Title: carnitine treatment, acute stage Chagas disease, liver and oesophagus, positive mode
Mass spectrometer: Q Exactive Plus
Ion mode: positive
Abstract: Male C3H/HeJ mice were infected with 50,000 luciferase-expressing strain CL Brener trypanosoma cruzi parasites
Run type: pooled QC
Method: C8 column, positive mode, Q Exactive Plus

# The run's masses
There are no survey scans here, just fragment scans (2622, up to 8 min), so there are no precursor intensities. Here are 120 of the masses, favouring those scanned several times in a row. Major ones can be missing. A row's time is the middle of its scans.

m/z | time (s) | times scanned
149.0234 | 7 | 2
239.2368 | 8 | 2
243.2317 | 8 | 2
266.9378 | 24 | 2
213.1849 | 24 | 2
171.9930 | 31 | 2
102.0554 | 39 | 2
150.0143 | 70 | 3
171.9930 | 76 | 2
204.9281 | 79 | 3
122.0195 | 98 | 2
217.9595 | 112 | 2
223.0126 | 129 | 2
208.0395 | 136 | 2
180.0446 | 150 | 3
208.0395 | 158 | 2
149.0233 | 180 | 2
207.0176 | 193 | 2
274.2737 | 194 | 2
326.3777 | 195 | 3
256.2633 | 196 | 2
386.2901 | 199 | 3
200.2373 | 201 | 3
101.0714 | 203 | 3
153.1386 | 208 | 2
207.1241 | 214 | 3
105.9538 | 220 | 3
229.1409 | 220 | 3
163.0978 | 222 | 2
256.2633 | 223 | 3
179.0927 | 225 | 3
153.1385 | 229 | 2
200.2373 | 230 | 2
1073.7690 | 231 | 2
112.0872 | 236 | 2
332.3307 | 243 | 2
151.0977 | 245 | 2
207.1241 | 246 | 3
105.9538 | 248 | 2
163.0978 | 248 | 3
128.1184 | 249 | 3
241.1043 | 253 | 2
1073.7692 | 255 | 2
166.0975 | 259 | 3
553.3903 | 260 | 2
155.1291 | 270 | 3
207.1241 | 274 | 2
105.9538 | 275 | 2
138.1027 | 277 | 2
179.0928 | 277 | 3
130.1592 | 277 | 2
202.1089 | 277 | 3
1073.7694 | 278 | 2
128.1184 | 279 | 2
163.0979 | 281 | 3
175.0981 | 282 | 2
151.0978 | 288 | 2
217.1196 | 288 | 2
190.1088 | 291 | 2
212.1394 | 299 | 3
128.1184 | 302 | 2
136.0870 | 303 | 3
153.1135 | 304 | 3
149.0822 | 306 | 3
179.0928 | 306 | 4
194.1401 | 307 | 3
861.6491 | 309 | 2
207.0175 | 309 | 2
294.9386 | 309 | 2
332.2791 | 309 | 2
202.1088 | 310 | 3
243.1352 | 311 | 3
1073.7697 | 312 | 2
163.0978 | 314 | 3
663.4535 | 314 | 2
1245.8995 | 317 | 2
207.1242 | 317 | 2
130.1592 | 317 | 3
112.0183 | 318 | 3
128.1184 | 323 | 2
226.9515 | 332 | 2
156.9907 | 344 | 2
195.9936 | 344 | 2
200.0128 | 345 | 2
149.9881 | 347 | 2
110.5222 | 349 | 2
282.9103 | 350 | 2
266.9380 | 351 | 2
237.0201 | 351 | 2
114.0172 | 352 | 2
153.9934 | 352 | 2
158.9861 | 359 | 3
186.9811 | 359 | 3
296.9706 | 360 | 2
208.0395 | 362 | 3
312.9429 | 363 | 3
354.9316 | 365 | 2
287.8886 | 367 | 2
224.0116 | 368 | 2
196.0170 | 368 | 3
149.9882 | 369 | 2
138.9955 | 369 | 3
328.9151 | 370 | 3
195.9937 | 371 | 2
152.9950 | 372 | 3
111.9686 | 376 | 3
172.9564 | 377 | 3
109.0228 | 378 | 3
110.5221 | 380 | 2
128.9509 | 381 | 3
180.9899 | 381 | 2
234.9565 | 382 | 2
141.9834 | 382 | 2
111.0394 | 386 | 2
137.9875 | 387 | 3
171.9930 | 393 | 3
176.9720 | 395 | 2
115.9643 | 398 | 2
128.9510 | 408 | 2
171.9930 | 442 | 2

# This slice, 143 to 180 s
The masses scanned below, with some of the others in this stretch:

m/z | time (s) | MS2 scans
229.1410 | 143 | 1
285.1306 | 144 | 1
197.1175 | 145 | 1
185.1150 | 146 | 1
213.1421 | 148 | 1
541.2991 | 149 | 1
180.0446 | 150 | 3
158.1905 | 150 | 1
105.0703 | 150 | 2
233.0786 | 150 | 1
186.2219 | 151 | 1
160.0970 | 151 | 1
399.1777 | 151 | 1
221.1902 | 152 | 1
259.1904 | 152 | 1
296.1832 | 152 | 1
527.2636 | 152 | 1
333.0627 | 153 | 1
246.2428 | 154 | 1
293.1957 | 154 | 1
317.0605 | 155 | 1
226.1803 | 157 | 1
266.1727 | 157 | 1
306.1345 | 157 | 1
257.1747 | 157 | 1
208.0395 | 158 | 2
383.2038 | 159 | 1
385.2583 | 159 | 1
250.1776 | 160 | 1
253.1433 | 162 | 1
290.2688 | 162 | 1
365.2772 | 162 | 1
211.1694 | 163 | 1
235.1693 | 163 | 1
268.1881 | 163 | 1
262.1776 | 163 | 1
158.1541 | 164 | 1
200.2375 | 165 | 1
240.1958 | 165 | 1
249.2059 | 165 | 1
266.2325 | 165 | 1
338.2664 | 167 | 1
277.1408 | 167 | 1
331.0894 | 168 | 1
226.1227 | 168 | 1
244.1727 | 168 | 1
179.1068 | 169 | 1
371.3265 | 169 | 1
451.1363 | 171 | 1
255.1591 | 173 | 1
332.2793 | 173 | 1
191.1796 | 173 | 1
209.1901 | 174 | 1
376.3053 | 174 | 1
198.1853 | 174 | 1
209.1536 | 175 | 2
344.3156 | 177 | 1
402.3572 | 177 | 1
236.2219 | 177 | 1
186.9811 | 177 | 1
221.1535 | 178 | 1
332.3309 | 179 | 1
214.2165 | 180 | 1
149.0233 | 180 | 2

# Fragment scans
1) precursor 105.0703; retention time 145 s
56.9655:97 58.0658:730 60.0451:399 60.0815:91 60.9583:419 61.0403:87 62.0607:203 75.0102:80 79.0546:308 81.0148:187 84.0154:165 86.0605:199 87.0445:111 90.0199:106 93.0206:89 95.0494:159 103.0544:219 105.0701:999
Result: Ion formula probably C8H9+. This scan alone may not settle the call. Much of the strong signal is not assigned to this ion.

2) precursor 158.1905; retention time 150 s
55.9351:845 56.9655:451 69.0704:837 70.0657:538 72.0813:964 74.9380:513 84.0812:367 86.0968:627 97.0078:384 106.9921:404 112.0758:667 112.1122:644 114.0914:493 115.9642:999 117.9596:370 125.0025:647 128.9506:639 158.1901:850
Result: Fragments with one fitting formula: 86.0968 C5H12N+, 72.0813 C4H10N+. Often a marker: 86.0968 (leucine or isoleucine immonium); isomers are possible. No formula scored well. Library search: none.

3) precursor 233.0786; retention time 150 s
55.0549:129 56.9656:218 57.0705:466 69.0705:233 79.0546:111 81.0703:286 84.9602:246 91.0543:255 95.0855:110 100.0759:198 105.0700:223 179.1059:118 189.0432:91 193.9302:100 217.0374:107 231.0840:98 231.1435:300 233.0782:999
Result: Fragments with one fitting formula: 105.0700 C8H9+, 100.0759 C5H10NO+, 95.0855 C7H11+, 91.0543 C7H7+, 81.0703 C6H9+, 79.0546 C6H7+, 69.0705 C5H9+, 57.0705 C4H9+, 55.0549 C4H7+. Often a marker: 91.0543 (benzyl or tropylium); isomers are possible. No formula scored well. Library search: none.

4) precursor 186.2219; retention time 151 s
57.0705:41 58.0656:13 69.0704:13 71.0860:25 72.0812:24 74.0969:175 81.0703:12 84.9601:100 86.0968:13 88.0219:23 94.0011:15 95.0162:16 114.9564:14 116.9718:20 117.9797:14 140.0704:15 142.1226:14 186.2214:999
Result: Ion formula probably C12H28N+.
Fragment ions: m/z 57.0705 C4H9+ (C8H19N lost) | m/z 58.0656 C3H8N+ (C9H20 lost) | m/z 69.0704 C5H9+ | m/z 71.0860 C5H11+ (C7H17N lost) | m/z 72.0812 C4H10N+ (C8H18 lost) | m/z 74.0969 C4H12N+ (C8H16 lost) | m/z 86.0968 C5H12N+ (C7H16 lost) | m/z 186.2214 C12H28N+ precursor

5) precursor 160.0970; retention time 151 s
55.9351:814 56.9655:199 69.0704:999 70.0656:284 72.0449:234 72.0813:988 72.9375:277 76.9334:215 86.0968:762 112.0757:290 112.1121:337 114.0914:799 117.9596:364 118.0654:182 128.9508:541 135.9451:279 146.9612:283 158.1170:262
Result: Ion formula C7H14NO3+; adduct and structure open.

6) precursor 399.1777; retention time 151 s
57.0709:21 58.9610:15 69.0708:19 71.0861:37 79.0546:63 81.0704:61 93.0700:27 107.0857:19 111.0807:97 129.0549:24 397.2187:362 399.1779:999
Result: Ion formula probably C21H28NaO6+. Another ion of the same compound would help confirm this.

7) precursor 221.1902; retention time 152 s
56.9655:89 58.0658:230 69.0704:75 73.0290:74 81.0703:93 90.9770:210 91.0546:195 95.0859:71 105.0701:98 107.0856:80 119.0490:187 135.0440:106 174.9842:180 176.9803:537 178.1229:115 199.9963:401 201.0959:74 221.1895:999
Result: Ion formula probably C15H25O+. This spectrum alone may not be enough to confirm it. Much of the strong signal is not assigned to this ion.

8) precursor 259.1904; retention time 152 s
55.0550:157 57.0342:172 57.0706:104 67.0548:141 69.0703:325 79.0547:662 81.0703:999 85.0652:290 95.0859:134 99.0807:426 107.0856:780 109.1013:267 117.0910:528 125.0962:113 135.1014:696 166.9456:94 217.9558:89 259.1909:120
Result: C14H27O4+; most likely C14H26O4 as [M+H]+. No structure assigned.
Fragment ions: m/z 55.0550 C4H7+ | m/z 57.0342 C3H5O+ | m/z 57.0706 C4H9+ | m/z 67.0548 C5H7+ (C9H20O4 lost) | m/z 69.0703 C5H9+ (C9H18O4 lost) | m/z 79.0547 C6H7+ | m/z 81.0703 C6H9+ (C8H18O4 lost) | m/z 85.0652 C5H9O+ (C9H18O3 lost) | m/z 95.0859 C7H11+ (C7H16O4 lost) | m/z 99.0807 C6H11O+ (C8H16O3 lost) | m/z 107.0856 C8H11+ | m/z 109.1013 C8H13+ (C6H14O4 lost) | m/z 117.0910 C6H13O2+ (C8H14O2 lost) | m/z 125.0962 C8H13O+ (C6H14O3 lost) | m/z 135.1014 C6H15O3+ (C8H12O lost) | m/z 259.1909 C14H27O4+ precursor

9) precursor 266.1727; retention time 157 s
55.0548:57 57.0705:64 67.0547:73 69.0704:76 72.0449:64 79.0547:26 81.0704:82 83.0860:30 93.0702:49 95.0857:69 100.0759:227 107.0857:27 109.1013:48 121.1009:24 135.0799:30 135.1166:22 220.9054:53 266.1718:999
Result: Ion formula C13H25NNaO3+; adduct and structure open. Another ion of the same compound would help confirm this.
Fragment ions: m/z 55.0548 C4H7+ | m/z 57.0705 C4H9+ | m/z 67.0547 C5H7+ (C8H18NNaO3 lost) | m/z 69.0704 C5H9+ (C8H16NNaO3 lost) | m/z 72.0449 C3H6NO+ (C10H19NaO2 lost) | m/z 79.0547 C6H7+ | m/z 81.0704 C6H9+ (C7H16NNaO3 lost) | m/z 83.0860 C6H11+ (C7H14NNaO3 lost) | m/z 93.0702 C7H9+ | m/z 95.0857 C7H11+ (C6H14NNaO3 lost) | m/z 100.0759 C5H10NO+ (C8H15NaO2 lost) | m/z 107.0857 C8H11+ | m/z 109.1013 C8H13+ (C5H12NNaO3 lost) | m/z 121.1009 C9H13+ | m/z 135.0799 C9H11O+ | m/z 135.1166 C10H15+ | m/z 266.1718 C13H25NNaO3+ precursor

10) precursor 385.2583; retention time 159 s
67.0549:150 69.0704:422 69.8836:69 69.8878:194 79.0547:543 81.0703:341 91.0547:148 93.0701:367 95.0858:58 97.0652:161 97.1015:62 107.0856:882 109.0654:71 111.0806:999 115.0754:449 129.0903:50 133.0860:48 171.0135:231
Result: Ion formula C21H37O6+; adduct and structure open.
Fragment ions: m/z 67.0549 C5H7+ | m/z 69.0704 C5H9+ | m/z 79.0547 C6H7+ | m/z 81.0703 C6H9+ | m/z 91.0547 C7H7+ | m/z 93.0701 C7H9+ | m/z 95.0858 C7H11+ | m/z 97.0652 C6H9O+ | m/z 97.1015 C7H13+ | m/z 107.0856 C8H11+ | m/z 109.0654 C7H9O+ | m/z 111.0806 C7H11O+ | m/z 115.0754 C6H11O2+ | m/z 129.0903 C7H13O2+

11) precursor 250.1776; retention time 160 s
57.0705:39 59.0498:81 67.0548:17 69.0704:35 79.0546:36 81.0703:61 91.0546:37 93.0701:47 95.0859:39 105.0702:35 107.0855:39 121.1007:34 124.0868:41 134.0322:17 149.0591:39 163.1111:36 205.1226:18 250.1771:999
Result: Ion formula C13H25NNaO2+; adduct and structure open. Another ion of the same compound would help confirm this.
Fragment ions: m/z 57.0705 C4H9+ (C9H16NNaO2 lost) | m/z 59.0498 C3H7O+ (C10H18NNaO lost) | m/z 67.0548 C5H7+ (C8H18NNaO2 lost) | m/z 69.0704 C5H9+ (C8H16NNaO2 lost) | m/z 79.0546 C6H7+ | m/z 81.0703 C6H9+ (C7H16NNaO2 lost) | m/z 91.0546 C7H7+ | m/z 93.0701 C7H9+ | m/z 95.0859 C7H11+ (C6H14NNaO2 lost) | m/z 105.0702 C8H9+ | m/z 107.0855 C8H11+ | m/z 121.1007 C9H13+ | m/z 163.1111 C11H15O+ | m/z 250.1771 C13H25NNaO2+ precursor

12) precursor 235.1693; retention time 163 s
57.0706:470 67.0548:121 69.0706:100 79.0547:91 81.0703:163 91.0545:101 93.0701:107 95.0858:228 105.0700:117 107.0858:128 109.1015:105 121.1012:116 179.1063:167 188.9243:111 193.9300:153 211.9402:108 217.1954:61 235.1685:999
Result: Ion formula C15H23O2+; adduct and structure open.
Fragment ions: m/z 57.0706 C4H9+ (C11H14O2 lost) | m/z 67.0548 C5H7+ (C10H16O2 lost) | m/z 69.0706 C5H9+ (C10H14O2 lost) | m/z 79.0547 C6H7+ (C9H16O2 lost) | m/z 81.0703 C6H9+ (C9H14O2 lost) | m/z 91.0545 C7H7+ (C8H16O2 lost) | m/z 93.0701 C7H9+ (C8H14O2 lost) | m/z 95.0858 C7H11+ (C8H12O2 lost) | m/z 105.0700 C8H9+ (C7H14O2 lost) | m/z 107.0858 C8H11+ (C7H12O2 lost) | m/z 109.1015 C8H13+ (C7H10O2 lost) | m/z 121.1012 C9H13+ (C6H10O2 lost) | m/z 179.1063 C11H15O2+ (C4H8 lost) | m/z 235.1685 C15H23O2+ precursor

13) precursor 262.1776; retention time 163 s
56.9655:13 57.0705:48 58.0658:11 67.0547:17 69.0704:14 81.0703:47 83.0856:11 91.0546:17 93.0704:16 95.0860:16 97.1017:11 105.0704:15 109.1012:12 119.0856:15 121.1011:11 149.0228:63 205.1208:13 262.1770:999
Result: Ion formula C14H25NNaO2+; adduct and structure open. Another ion of the same compound would help confirm this.
Fragment ions: m/z 57.0705 C4H9+ | m/z 58.0658 C3H8N+ | m/z 67.0547 C5H7+ (C9H18NNaO2 lost) | m/z 69.0704 C5H9+ (C9H16NNaO2 lost) | m/z 81.0703 C6H9+ (C8H16NNaO2 lost) | m/z 83.0856 C6H11+ (C8H14NNaO2 lost) | m/z 91.0546 C7H7+ | m/z 93.0704 C7H9+ (C7H16NNaO2 lost) | m/z 95.0860 C7H11+ (C7H14NNaO2 lost) | m/z 97.1017 C7H13+ (C7H12NNaO2 lost) | m/z 105.0704 C8H9+ | m/z 109.1012 C8H13+ (C6H12NNaO2 lost) | m/z 119.0856 C9H11+ | m/z 121.1011 C9H13+ (C5H12NNaO2 lost) | m/z 205.1208 C11H18NaO2+ (C3H7N lost) | m/z 262.1770 C14H25NNaO2+ precursor

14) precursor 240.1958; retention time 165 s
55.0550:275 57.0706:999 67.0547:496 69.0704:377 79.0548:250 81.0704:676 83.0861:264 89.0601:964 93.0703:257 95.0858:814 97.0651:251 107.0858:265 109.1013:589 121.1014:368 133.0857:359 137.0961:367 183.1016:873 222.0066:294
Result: C14H26NO2+; most likely C14H22O2 as [M+NH4]+. No structure assigned.
Ranked candidates for C14H22O2 [M+NH4]+: 0.16 2,5-Di-tert-butylhydroquinone, CC(C)(C)c1cc(O)c(C(C)(C)C)cc1O | 0.06 2,6-Di-tert-butylhydroquinone, CC(C)(C)c1cc(O)cc(C(C)(C)C)c1O | 0.78 not listed
Fragment ions: m/z 55.0550 C4H7+ (C10H19NO2 lost) | m/z 57.0706 C4H9+ (C10H17NO2 lost) | m/z 67.0547 C5H7+ (C9H19NO2 lost) | m/z 69.0704 C5H9+ (C9H17NO2 lost) | m/z 79.0548 C6H7+ (C8H19NO2 lost) | m/z 81.0704 C6H9+ (C8H17NO2 lost) | m/z 83.0861 C6H11+ (C8H15NO2 lost) | m/z 93.0703 C7H9+ (C7H17NO2 lost) | m/z 95.0858 C7H11+ (C7H15NO2 lost) | m/z 97.0651 C6H9O+ (C8H17NO lost) | m/z 107.0858 C8H11+ (C6H15NO2 lost) | m/z 109.1013 C8H13+ (C6H13NO2 lost) | m/z 121.1014 C9H13+ (C5H13NO2 lost) | m/z 137.0961 C9H13O+ (C5H13NO lost)

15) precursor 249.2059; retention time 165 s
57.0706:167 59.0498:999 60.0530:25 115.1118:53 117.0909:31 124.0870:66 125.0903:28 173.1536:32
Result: Ion formula C13H29O4+; adduct and structure open. Class: Organooxygen compounds.
Fragment ions: m/z 57.0706 C4H9+ (C9H20O4 lost) | m/z 59.0498 C3H7O+ (C10H22O3 lost) | m/z 115.1118 C7H15O+ (C6H14O3 lost)

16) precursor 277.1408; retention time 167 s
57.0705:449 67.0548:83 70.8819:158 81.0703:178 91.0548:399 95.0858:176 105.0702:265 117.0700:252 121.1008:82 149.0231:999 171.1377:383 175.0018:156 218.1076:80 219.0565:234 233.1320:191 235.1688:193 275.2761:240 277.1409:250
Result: Ion formula probably C14H22NaO4+.

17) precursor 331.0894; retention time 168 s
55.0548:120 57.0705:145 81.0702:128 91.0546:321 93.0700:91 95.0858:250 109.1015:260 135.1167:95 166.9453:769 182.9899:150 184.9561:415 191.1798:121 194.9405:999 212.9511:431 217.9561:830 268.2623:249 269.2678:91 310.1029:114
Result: Fragments with one fitting formula: 109.1015 C8H13+, 95.0858 C7H11+, 93.0700 C7H9+, 91.0546 C7H7+, 81.0702 C6H9+, 57.0705 C4H9+, 55.0548 C4H7+. Often a marker: 91.0546 (benzyl or tropylium); isomers are possible. No formula scored well. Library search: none.

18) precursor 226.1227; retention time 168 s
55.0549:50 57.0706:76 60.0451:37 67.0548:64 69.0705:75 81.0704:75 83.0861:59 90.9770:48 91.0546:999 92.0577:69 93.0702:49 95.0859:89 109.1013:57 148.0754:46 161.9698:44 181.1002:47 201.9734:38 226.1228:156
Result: Ion formula C15H16NO+; adduct and structure open.
Fragment ions: m/z 55.0549 C4H7+ (C11H9NO lost) | m/z 57.0706 C4H9+ (C11H7NO lost) | m/z 67.0548 C5H7+ (C10H9NO lost) | m/z 69.0705 C5H9+ (C10H7NO lost) | m/z 81.0704 C6H9+ (C9H7NO lost) | m/z 83.0861 C6H11+ (C9H5NO lost) | m/z 91.0546 C7H7+ (C8H9NO lost) | m/z 93.0702 C7H9+ (C8H7NO lost) | m/z 95.0859 C7H11+ (C8H5NO lost) | m/z 148.0754 C9H10NO+ (C6H6 lost) | m/z 226.1228 C15H16NO+ precursor

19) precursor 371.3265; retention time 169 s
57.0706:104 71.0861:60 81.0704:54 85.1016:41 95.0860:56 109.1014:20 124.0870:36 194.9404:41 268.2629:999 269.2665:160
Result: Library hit: Myristamidopropyl betaine; C21H43N2O3; [M]+; CCCCCCCCCCCCCC(=O)NCCC[N+](C)(C)CC(=O)O. The spectrum does not place double bonds or branches.
Fragment ions: m/z 57.0706 C4H9+ | m/z 71.0861 C5H11+ | m/z 81.0704 C6H9+ | m/z 85.1016 C6H13+ | m/z 95.0860 C7H11+ | m/z 109.1014 C8H13+ | m/z 268.2629 C17H34NO+ (C4H9NO2 lost)

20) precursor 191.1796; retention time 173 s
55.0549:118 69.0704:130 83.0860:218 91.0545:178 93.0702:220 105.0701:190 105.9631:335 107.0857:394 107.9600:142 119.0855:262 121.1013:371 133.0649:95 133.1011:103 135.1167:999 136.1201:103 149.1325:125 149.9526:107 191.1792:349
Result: Ion formula C14H23+; adduct and structure open. Possibly formed in the source.
Fragment ions: m/z 55.0549 C4H7+ (C10H16 lost) | m/z 69.0704 C5H9+ (C9H14 lost) | m/z 83.0860 C6H11+ (C8H12 lost) | m/z 91.0545 C7H7+ (C7H16 lost) | m/z 93.0702 C7H9+ (C7H14 lost) | m/z 105.0701 C8H9+ (C6H14 lost) | m/z 107.0857 C8H11+ (C6H12 lost) | m/z 119.0855 C9H11+ (C5H12 lost) | m/z 121.1013 C9H13+ (C5H10 lost) | m/z 133.1011 C10H13+ (C4H10 lost) | m/z 135.1167 C10H15+ (C4H8 lost) | m/z 149.1325 C11H17+ (C3H6 lost) | m/z 191.1792 C14H23+ precursor

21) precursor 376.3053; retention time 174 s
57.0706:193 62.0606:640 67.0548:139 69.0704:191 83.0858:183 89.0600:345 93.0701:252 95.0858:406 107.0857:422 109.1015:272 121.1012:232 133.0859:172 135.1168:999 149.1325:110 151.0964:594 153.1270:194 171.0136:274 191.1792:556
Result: Ion formula C20H42NO5+; adduct and structure open.
Fragment ions: m/z 57.0706 C4H9+ | m/z 67.0548 C5H7+ | m/z 69.0704 C5H9+ | m/z 83.0858 C6H11+ | m/z 93.0701 C7H9+ | m/z 95.0858 C7H11+ | m/z 107.0857 C8H11+ | m/z 109.1015 C8H13+ | m/z 121.1012 C9H13+ | m/z 135.1168 C10H15+ | m/z 149.1325 C11H17+ | m/z 151.0964 C6H15O4+ | m/z 153.1270 C10H17O+ | m/z 191.1792 C14H23+

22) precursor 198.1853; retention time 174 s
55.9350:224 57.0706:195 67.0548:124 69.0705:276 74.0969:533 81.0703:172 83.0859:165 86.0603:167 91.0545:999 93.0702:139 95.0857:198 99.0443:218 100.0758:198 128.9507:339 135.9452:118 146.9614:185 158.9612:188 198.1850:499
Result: Ion formula C12H24NO+; adduct and structure open.
Fragment ions: m/z 57.0706 C4H9+ (C8H15NO lost) | m/z 67.0548 C5H7+ (C7H17NO lost) | m/z 69.0705 C5H9+ (C7H15NO lost) | m/z 81.0703 C6H9+ (C6H15NO lost) | m/z 83.0859 C6H11+ (C6H13NO lost) | m/z 91.0545 C7H7+ | m/z 93.0702 C7H9+ | m/z 95.0857 C7H11+ (C5H13NO lost) | m/z 198.1850 C12H24NO+ precursor

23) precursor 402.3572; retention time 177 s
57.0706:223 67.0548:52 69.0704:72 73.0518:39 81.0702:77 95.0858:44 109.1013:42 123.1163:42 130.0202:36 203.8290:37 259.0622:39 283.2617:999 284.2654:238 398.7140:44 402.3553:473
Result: Fragments with one fitting formula: 81.0702 C6H9+, 69.0704 C5H9+, 67.0548 C5H7+, 57.0706 C4H9+. No formula scored well. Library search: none.

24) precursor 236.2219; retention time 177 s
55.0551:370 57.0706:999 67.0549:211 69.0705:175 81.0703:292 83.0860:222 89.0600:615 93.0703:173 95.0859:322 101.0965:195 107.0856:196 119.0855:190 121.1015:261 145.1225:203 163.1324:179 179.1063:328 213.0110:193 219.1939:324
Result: Likely 1-[2-(2-butoxyethoxy)ethoxy]butane, CCCCOCCOCCOCCCC (C12H26O3, [M+NH4]+). Class: Organooxygen compounds.
Ranked candidates for C12H26O3 [M+NH4]+: 0.70 1-[2-(2-butoxyethoxy)ethoxy]butane, CCCCOCCOCCOCCCC | 0.30 not listed
Fragment ions: m/z 55.0551 C4H7+ | m/z 57.0706 C4H9+ (*CCCC) | m/z 67.0549 C5H7+ | m/z 69.0705 C5H9+ | m/z 81.0703 C6H9+ | m/z 83.0860 C6H11+ | m/z 93.0703 C7H9+ | m/z 95.0859 C7H11+ | m/z 101.0965 C6H13O+ (*CCOCCCC) | m/z 107.0856 C8H11+ | m/z 121.1015 C9H13+ | m/z 163.1324 C8H19O3+ (*OCCOCCOCCCC)

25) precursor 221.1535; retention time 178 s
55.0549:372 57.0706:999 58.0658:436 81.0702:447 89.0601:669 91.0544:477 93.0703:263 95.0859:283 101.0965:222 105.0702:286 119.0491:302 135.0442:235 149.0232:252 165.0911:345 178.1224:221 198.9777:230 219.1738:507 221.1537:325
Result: Mass differences fit C4H8 to 165.0911. Fragments with one fitting formula: 105.0702 C8H9+, 101.0965 C6H13O+, 95.0859 C7H11+, 93.0703 C7H9+, 91.0544 C7H7+, 89.0601 C4H9O2+, 81.0702 C6H9+, 58.0658 C3H8N+, 57.0706 C4H9+, 55.0549 C4H7+. Often a marker: 91.0544 (benzyl or tropylium), 89.0601 (polyethylene glycol unit); isomers are possible. No formula scored well. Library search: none.

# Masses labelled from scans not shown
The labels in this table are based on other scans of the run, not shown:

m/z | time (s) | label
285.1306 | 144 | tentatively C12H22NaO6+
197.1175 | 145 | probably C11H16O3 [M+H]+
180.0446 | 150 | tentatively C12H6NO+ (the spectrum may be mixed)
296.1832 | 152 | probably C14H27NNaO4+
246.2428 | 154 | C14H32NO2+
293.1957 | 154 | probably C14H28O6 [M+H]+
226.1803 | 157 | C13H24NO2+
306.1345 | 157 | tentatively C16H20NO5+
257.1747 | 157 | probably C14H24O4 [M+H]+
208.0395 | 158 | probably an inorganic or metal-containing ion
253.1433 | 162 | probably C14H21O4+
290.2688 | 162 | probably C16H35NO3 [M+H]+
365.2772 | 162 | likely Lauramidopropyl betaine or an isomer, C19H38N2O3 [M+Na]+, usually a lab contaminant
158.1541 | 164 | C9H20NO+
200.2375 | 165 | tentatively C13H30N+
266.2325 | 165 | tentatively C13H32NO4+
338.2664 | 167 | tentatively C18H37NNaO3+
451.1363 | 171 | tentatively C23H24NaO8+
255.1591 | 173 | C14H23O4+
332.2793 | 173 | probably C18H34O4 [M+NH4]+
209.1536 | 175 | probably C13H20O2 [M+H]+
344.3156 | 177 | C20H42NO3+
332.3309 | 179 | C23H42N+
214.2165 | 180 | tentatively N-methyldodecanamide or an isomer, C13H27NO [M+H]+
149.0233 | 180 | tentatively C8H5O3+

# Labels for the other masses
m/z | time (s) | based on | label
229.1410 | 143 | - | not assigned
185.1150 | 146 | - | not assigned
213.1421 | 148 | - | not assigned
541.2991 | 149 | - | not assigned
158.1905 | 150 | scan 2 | not assigned
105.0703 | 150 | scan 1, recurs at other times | tentatively C8H9+ (the spectrum may be mixed) (perhaps background, or a peak's tail)
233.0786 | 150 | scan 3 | not assigned
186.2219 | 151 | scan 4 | tentatively C12H28N+
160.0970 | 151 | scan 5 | probably C7H14NO3+
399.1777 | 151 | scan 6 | tentatively C21H28NaO6+
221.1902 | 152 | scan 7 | tentatively C15H25O+ (the spectrum may be mixed)
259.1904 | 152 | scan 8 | probably C14H26O4 [M+H]+
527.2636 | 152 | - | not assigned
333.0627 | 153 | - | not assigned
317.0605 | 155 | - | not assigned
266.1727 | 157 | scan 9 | probably C13H25NNaO3+
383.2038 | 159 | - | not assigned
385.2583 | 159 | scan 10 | C21H37O6+
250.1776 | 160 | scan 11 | probably C13H25NNaO2+
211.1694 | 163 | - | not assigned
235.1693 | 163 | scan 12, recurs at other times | C15H23O2+ (perhaps background, or a peak's tail)
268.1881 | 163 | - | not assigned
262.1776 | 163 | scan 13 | probably C14H25NNaO2+
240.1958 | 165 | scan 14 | probably C14H22O2 [M+NH4]+
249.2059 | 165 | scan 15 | C13H29O4+
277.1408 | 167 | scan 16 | tentatively C14H22NaO4+
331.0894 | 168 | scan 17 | not assigned
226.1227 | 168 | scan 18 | C15H16NO+
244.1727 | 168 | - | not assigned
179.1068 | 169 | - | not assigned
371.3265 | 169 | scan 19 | putatively Myristamidopropyl betaine or an isomer, C21H43N2O3 [M]+, usually a lab contaminant
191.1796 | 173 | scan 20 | C14H23+
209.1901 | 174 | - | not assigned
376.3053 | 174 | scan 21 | C20H42NO5+
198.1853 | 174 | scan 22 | C12H24NO+
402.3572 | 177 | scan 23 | not assigned
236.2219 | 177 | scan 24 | likely 1-[2-(2-butoxyethoxy)ethoxy]butane, C12H26O3 [M+NH4]+, usually a lab contaminant
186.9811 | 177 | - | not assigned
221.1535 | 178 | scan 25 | not assigned